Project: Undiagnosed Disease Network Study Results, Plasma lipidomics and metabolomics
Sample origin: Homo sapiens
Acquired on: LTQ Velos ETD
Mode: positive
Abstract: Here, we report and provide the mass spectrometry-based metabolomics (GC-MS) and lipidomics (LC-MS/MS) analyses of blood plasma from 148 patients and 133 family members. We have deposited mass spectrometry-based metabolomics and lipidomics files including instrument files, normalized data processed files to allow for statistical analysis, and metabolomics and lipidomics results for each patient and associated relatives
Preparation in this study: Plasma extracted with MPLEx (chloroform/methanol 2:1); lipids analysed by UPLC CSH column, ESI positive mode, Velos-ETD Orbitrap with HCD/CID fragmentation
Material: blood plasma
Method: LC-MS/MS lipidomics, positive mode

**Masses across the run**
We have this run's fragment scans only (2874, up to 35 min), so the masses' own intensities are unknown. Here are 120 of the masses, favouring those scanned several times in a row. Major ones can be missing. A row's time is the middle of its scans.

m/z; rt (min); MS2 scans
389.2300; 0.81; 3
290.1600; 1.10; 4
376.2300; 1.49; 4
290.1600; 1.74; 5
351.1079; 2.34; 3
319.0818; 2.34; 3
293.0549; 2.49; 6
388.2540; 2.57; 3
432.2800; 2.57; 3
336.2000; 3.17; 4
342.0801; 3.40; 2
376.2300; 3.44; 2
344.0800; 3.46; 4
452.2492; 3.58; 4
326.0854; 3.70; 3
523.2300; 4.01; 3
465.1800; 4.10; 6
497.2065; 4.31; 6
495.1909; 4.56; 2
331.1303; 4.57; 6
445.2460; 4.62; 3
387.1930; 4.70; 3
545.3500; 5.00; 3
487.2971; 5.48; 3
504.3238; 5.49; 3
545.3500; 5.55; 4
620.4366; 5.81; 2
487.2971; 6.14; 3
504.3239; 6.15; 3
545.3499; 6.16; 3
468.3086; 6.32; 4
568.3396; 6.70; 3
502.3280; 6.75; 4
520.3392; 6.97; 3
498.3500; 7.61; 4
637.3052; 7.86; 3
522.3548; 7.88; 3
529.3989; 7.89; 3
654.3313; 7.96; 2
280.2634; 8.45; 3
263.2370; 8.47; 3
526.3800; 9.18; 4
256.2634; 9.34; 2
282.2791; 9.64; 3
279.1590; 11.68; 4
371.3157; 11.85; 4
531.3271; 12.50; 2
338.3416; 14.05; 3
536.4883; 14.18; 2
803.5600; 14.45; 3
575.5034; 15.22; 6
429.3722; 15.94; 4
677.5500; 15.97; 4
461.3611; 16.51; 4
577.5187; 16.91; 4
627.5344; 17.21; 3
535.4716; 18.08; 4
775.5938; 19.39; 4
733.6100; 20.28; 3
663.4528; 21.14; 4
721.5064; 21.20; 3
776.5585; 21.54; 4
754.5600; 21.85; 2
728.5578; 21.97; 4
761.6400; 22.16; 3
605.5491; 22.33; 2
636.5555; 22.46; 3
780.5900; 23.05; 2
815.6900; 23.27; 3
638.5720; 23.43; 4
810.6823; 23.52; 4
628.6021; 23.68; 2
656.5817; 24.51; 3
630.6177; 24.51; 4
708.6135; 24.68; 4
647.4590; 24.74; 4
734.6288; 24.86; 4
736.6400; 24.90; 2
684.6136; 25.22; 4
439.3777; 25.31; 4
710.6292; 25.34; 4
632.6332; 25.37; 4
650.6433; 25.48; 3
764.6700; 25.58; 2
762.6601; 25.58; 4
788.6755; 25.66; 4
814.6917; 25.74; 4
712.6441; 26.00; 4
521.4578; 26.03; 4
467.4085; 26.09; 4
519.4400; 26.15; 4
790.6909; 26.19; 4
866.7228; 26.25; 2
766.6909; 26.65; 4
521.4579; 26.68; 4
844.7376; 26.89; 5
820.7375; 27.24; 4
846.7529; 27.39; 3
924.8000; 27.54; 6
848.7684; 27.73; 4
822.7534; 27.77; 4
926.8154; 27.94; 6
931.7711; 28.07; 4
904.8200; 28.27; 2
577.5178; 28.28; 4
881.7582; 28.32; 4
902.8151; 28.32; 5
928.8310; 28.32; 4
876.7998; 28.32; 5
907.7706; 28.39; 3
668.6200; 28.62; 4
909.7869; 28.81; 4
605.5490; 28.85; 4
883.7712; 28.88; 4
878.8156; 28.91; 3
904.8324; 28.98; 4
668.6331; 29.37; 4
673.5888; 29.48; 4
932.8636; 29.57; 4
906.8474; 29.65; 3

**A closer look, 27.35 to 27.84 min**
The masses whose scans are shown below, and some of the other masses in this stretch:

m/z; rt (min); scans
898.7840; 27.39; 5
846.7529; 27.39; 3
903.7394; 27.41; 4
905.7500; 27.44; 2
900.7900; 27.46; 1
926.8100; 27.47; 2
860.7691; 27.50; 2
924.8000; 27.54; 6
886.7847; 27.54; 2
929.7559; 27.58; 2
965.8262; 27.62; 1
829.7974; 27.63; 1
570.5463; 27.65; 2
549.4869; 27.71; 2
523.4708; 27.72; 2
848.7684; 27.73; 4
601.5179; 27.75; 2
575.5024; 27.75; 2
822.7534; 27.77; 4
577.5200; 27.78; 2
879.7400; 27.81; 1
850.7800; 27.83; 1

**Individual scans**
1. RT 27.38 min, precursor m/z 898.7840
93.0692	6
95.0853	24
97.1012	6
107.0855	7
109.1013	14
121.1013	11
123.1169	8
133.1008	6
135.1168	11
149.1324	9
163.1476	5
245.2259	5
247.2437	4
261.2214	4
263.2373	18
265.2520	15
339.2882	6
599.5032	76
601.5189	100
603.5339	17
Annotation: Lipid: TG 54:5 (C57H100O6, [M+NH4]+). Sum composition; the individual chains are not resolved.
Annotated peaks:
603.5339 C39H71O4+
601.5189 C39H69O4+
599.5032 C39H67O4+
339.2882 C21H39O3+
265.2520 C18H33O+
263.2373 C18H31O+
261.2214 C18H29O+
245.2259 C18H29+
163.1476 C12H19+
149.1324 C11H17+
135.1168 C10H15+
133.1008 C10H13+
123.1169 C9H15+
121.1013 C9H13+
109.1013 C8H13+
107.0855 C8H11+
97.1012 C7H13+
95.0853 C7H11+
93.0692 C7H9+

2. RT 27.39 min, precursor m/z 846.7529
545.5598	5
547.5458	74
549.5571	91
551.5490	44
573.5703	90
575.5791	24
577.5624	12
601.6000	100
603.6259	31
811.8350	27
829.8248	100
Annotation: Composition C53H100NO6+; not identified further. This scan alone may not settle the call.

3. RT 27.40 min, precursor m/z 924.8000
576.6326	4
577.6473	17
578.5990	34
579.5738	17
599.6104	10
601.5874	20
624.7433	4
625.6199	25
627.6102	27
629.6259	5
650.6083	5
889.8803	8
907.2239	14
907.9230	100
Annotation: Best ion formula, uncertain: C59H106NO6+.

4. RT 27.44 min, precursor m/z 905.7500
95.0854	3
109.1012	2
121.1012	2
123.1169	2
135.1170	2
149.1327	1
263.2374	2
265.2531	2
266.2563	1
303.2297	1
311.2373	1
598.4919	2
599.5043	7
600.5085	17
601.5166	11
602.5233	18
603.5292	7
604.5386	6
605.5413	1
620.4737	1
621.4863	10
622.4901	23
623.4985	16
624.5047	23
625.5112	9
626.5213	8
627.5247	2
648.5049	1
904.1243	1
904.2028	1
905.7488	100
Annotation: Best ion formula, uncertain: C57H100NaO6+. The selected precursor is its M+2 isotope peak. (p = 0.63)

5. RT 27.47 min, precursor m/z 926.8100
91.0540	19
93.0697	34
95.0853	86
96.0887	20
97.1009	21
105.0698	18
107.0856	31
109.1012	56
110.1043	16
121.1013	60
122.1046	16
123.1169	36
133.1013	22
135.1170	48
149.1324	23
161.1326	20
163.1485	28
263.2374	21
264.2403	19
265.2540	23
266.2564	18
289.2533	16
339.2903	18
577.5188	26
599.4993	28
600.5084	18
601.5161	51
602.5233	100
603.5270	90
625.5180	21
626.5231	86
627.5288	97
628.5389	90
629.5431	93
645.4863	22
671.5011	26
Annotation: Composition C59H106NO6+; not identified further. The selected precursor is its M+2 isotope peak.

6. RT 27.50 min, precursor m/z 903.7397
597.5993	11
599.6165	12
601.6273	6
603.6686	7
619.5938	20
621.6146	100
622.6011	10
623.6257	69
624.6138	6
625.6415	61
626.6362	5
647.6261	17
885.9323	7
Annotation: Appears at about the same time as scan 1, and together they fit one molecule, C57H100O6, as [M+NH4]+ there and [M+Na]+ here. That would make the ion C57H100NaO6+.

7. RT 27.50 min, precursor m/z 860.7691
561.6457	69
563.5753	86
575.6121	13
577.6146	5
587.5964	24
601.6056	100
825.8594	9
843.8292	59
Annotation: Best ion formula, uncertain: C54H102NO6+.

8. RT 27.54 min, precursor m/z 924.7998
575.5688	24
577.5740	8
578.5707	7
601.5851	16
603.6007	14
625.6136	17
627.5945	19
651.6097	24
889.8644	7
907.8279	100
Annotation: Best ion formula, uncertain: C59H106NO6+.

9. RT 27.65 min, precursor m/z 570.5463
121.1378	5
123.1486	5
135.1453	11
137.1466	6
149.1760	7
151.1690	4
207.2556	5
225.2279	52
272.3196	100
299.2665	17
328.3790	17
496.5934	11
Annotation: Best ion formula, uncertain: C35H72NO4+. This scan alone may not settle the call. Some main peaks are unassigned, so the spectrum may be mixed.

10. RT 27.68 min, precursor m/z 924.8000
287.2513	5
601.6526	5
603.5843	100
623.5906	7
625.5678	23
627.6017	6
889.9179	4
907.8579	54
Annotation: Likely formula C59H102O6 ([M+NH4]+, ion C59H106NO6+). (p = 0.92). Likely class: Glycerolipids. This scan alone may not settle the call.
Annotated peaks:
603.5843 C44H75+

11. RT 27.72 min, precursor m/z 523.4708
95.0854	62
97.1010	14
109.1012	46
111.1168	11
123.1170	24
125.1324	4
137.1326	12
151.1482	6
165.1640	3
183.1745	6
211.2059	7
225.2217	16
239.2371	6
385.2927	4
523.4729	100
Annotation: Best ion formula, uncertain: C33H63O4+.
Annotated peaks:
523.4729 precursor
239.2371 C16H31O+
225.2217 C15H29O+
211.2059 C14H27O+
183.1745 C12H23O+
165.1640 C12H21+
151.1482 C11H19+
137.1326 C10H17+
125.1324 C9H17+
123.1170 C9H15+
111.1168 C8H15+
109.1012 C8H13+
97.1010 C7H13+
95.0854 C7H11+

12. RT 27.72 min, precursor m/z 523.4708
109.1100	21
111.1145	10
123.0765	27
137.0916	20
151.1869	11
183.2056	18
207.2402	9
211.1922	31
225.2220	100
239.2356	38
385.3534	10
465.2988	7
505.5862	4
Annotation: Composition C33H63O4+; not identified further. This scan alone may not settle the call.

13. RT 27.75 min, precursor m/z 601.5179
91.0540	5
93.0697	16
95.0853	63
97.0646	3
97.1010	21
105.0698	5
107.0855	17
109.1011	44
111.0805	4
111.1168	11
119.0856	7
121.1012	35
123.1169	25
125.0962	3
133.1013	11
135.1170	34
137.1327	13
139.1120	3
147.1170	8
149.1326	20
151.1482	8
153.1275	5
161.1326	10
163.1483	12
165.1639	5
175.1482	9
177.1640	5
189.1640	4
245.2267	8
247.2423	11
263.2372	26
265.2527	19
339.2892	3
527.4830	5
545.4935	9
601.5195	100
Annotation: Best ion formula, uncertain: C39H69O4+. (p = 0.85).
Annotated peaks:
601.5195 precursor
545.4935 C36H65O3+
527.4830 C36H63O2+
339.2892 C21H39O3+
265.2527 C18H33O+
263.2372 C18H31O+
247.2423 C18H31+
245.2267 C18H29+
189.1640 C14H21+
177.1640 C13H21+
175.1482 C13H19+
165.1639 C12H21+
163.1483 C12H19+
161.1326 C12H17+
153.1275 C10H17O+
151.1482 C11H19+
149.1326 C11H17+
147.1170 C11H15+
139.1120 C9H15O+
137.1327 C10H17+
135.1170 C10H15+
133.1013 C10H13+
125.0962 C8H13O+
123.1169 C9H15+
121.1012 C9H13+
119.0856 C9H11+
111.1168 C8H15+
111.0805 C7H11O+
109.1011 C8H13+
107.0855 C8H11+
105.0698 C8H9+
97.1010 C7H13+
97.0646 C6H9O+
95.0853 C7H11+
93.0697 C7H9+
91.0540 C7H7+

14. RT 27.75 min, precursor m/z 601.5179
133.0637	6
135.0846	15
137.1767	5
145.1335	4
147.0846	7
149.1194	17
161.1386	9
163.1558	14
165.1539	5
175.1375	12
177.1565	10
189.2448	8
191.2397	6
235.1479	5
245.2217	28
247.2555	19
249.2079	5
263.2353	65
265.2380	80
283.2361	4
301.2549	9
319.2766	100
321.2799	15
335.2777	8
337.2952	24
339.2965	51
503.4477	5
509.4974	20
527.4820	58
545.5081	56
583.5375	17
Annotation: Best ion formula, uncertain: C39H69O4+. Some main peaks are unassigned, so the spectrum may be mixed.

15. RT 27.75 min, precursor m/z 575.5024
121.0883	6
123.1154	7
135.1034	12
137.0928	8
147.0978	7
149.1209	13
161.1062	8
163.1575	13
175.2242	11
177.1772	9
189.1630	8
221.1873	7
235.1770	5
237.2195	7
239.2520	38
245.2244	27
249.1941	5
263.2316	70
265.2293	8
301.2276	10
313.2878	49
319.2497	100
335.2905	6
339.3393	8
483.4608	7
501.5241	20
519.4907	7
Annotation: Best ion formula, uncertain: C37H67O4+. Some main peaks are unassigned, so the spectrum may be mixed.

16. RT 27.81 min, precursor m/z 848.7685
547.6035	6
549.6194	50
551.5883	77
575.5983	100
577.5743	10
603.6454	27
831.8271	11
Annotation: Composition C53H102NO6+; not identified further. (p = 0.97). Likely class: Glycerolipids. This scan alone may not settle the call.
Annotated peaks:
603.6454 C42H83O+

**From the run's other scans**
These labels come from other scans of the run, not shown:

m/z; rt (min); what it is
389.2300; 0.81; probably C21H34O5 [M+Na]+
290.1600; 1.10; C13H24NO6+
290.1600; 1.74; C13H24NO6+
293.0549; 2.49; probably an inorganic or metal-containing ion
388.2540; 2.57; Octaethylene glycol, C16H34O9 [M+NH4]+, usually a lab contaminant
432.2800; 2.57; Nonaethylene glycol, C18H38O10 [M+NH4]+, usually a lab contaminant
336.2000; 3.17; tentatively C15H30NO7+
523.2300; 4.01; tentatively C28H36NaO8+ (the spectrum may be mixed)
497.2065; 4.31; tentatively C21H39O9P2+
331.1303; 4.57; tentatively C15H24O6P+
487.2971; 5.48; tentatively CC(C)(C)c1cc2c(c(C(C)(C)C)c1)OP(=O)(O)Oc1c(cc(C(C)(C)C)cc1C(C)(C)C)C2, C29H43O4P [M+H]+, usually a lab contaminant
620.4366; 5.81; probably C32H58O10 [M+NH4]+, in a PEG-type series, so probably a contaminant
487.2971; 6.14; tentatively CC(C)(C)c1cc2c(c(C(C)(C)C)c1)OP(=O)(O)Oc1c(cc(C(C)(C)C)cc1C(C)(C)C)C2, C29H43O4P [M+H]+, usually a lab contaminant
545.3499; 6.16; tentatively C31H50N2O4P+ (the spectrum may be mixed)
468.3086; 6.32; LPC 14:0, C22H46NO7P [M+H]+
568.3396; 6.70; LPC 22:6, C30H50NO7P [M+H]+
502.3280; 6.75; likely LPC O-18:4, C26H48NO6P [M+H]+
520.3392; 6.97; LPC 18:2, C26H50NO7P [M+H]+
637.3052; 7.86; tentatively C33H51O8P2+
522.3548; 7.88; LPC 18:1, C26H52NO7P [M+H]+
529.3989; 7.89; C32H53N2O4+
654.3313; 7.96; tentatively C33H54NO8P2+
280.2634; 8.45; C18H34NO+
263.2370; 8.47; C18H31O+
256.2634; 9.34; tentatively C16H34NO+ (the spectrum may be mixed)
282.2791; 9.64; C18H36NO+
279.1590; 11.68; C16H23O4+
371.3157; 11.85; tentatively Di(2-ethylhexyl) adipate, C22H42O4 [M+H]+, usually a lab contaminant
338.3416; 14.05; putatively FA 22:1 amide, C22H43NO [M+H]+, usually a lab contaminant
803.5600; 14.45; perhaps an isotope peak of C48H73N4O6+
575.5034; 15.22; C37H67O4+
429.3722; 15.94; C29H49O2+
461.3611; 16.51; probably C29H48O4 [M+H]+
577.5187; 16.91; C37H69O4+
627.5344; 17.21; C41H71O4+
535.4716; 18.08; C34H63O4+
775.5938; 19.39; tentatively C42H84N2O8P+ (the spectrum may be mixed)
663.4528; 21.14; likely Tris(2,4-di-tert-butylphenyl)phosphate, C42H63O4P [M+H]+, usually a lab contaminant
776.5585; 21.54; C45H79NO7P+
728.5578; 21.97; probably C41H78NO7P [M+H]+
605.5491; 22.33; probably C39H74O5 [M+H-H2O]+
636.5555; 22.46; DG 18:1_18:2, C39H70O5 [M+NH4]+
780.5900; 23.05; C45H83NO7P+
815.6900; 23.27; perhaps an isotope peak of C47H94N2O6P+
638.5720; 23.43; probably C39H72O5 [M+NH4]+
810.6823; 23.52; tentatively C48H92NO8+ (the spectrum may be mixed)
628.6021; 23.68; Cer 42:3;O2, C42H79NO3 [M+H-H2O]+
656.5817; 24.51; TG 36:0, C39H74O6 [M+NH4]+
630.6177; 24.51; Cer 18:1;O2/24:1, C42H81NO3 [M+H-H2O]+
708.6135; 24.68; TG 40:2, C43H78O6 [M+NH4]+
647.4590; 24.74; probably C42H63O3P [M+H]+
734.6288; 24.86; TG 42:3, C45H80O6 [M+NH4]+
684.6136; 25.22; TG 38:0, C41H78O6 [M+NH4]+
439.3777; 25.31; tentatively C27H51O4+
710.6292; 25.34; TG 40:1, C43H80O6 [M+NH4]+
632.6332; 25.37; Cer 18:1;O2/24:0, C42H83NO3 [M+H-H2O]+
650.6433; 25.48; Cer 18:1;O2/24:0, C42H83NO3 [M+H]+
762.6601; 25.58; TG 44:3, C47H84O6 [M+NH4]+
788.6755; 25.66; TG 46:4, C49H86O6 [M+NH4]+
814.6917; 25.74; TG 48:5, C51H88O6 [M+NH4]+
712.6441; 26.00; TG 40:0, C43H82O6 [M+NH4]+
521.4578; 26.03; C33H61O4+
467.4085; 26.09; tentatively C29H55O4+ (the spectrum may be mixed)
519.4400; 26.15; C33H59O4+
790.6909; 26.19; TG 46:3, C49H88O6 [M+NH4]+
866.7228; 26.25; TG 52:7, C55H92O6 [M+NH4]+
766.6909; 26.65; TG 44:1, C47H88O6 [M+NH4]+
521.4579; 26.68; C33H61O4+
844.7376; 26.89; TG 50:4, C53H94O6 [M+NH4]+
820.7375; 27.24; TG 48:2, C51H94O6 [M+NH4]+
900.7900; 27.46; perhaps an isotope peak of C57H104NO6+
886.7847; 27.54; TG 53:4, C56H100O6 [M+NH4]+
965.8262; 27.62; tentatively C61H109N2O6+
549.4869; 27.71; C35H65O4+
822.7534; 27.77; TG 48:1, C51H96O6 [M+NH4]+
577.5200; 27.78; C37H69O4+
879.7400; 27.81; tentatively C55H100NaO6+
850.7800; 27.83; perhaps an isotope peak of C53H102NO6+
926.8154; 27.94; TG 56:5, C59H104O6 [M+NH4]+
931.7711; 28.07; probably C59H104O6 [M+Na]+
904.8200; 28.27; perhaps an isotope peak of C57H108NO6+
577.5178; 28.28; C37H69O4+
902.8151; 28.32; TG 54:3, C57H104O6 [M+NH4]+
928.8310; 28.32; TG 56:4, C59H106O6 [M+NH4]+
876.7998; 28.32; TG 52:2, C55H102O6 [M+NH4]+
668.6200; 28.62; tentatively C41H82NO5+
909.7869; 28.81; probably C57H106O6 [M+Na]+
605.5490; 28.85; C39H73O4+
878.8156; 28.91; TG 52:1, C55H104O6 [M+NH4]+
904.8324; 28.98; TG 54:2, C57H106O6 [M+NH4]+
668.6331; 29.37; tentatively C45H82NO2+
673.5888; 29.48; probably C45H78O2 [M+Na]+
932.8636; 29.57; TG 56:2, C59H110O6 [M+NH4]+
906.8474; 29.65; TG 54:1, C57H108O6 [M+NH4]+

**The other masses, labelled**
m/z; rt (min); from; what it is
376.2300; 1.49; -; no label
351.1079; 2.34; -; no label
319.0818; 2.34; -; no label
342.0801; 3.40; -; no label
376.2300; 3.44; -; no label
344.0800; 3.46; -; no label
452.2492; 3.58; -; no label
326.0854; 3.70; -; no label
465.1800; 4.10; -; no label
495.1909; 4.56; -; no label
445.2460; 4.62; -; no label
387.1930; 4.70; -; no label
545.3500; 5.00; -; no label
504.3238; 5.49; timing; probably [M+NH4]+ of the molecule that gives 487.2971 (C29H43O4P), usually a lab contaminant
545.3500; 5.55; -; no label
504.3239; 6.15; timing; probably [M+NH4]+ of the molecule that gives 487.2971 (C29H43O4P), usually a lab contaminant
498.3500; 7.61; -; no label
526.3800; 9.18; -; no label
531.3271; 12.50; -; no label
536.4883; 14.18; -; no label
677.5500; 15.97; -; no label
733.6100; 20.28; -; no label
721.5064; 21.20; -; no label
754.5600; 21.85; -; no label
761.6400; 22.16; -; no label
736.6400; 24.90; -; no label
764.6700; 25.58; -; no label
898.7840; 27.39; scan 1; TG 54:5, C57H100O6 [M+NH4]+
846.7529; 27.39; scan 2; probably C53H100NO6+
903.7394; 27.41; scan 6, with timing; probably [M+Na]+ of the molecule that gives 898.7840 (TG 54:5)
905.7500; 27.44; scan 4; perhaps an isotope peak of C57H100NaO6+
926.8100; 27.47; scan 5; perhaps an isotope peak of C59H106NO6+
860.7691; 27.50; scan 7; tentatively C54H102NO6+
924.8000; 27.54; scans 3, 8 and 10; probably C59H102O6 [M+NH4]+
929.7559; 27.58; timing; probably [M+Na]+ of the molecule that gives 924.8000 (C59H102O6)
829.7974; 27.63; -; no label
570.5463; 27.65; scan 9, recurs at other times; tentatively C35H72NO4+ (the spectrum may be mixed) (perhaps background, or a peak's tail)
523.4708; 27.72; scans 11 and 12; tentatively C33H63O4+
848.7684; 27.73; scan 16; probably C53H102NO6+
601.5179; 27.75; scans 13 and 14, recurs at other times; tentatively C39H69O4+ (perhaps background, or a peak's tail)
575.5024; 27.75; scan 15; tentatively C37H67O4+ (the spectrum may be mixed)
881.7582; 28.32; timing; probably [M+Na]+ of the molecule that gives 876.7998 (TG 52:2)
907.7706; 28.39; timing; probably [M+Na]+ of the molecule that gives 902.8151 (TG 54:3)
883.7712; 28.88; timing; probably [M+Na]+ of the molecule that gives 878.8156 (TG 52:1)

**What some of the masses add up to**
- At 5.48 min, 2 masses probably come from one molecule, tentatively CC(C)(C)c1cc2c(c(C(C)(C)C)c1)OP(=O)(O)Oc1c(cc(C(C)(C)C)cc1C(C)(C)C)C2 (C29H43O4P), usually a lab contaminant: 487.2971 [M+H]+ and 504.3238 [M+NH4]+.
- At 6.14 min, 2 masses probably come from one molecule, tentatively CC(C)(C)c1cc2c(c(C(C)(C)C)c1)OP(=O)(O)Oc1c(cc(C(C)(C)C)cc1C(C)(C)C)C2 (C29H43O4P), usually a lab contaminant: 487.2971 [M+H]+ and 504.3239 [M+NH4]+.
- At 27.39 min, 2 masses probably come from one molecule, TG 54:5 (C57H100O6): 898.7840 [M+NH4]+ and 903.7394 [M+Na]+.
- At 27.54 min, 2 masses probably come from one molecule, C59H102O6: 924.8000 [M+NH4]+ and 929.7559 [M+Na]+.
- At 28.32 min, 2 masses probably come from one molecule, TG 54:3 (C57H104O6): 902.8151 [M+NH4]+ and 907.7706 [M+Na]+.
- At 28.32 min, 2 masses probably come from one molecule, TG 52:2 (C55H102O6): 876.7998 [M+NH4]+ and 881.7582 [M+Na]+.
- At 28.91 min, 2 masses probably come from one molecule, TG 52:1 (C55H104O6): 878.8156 [M+NH4]+ and 883.7712 [M+Na]+.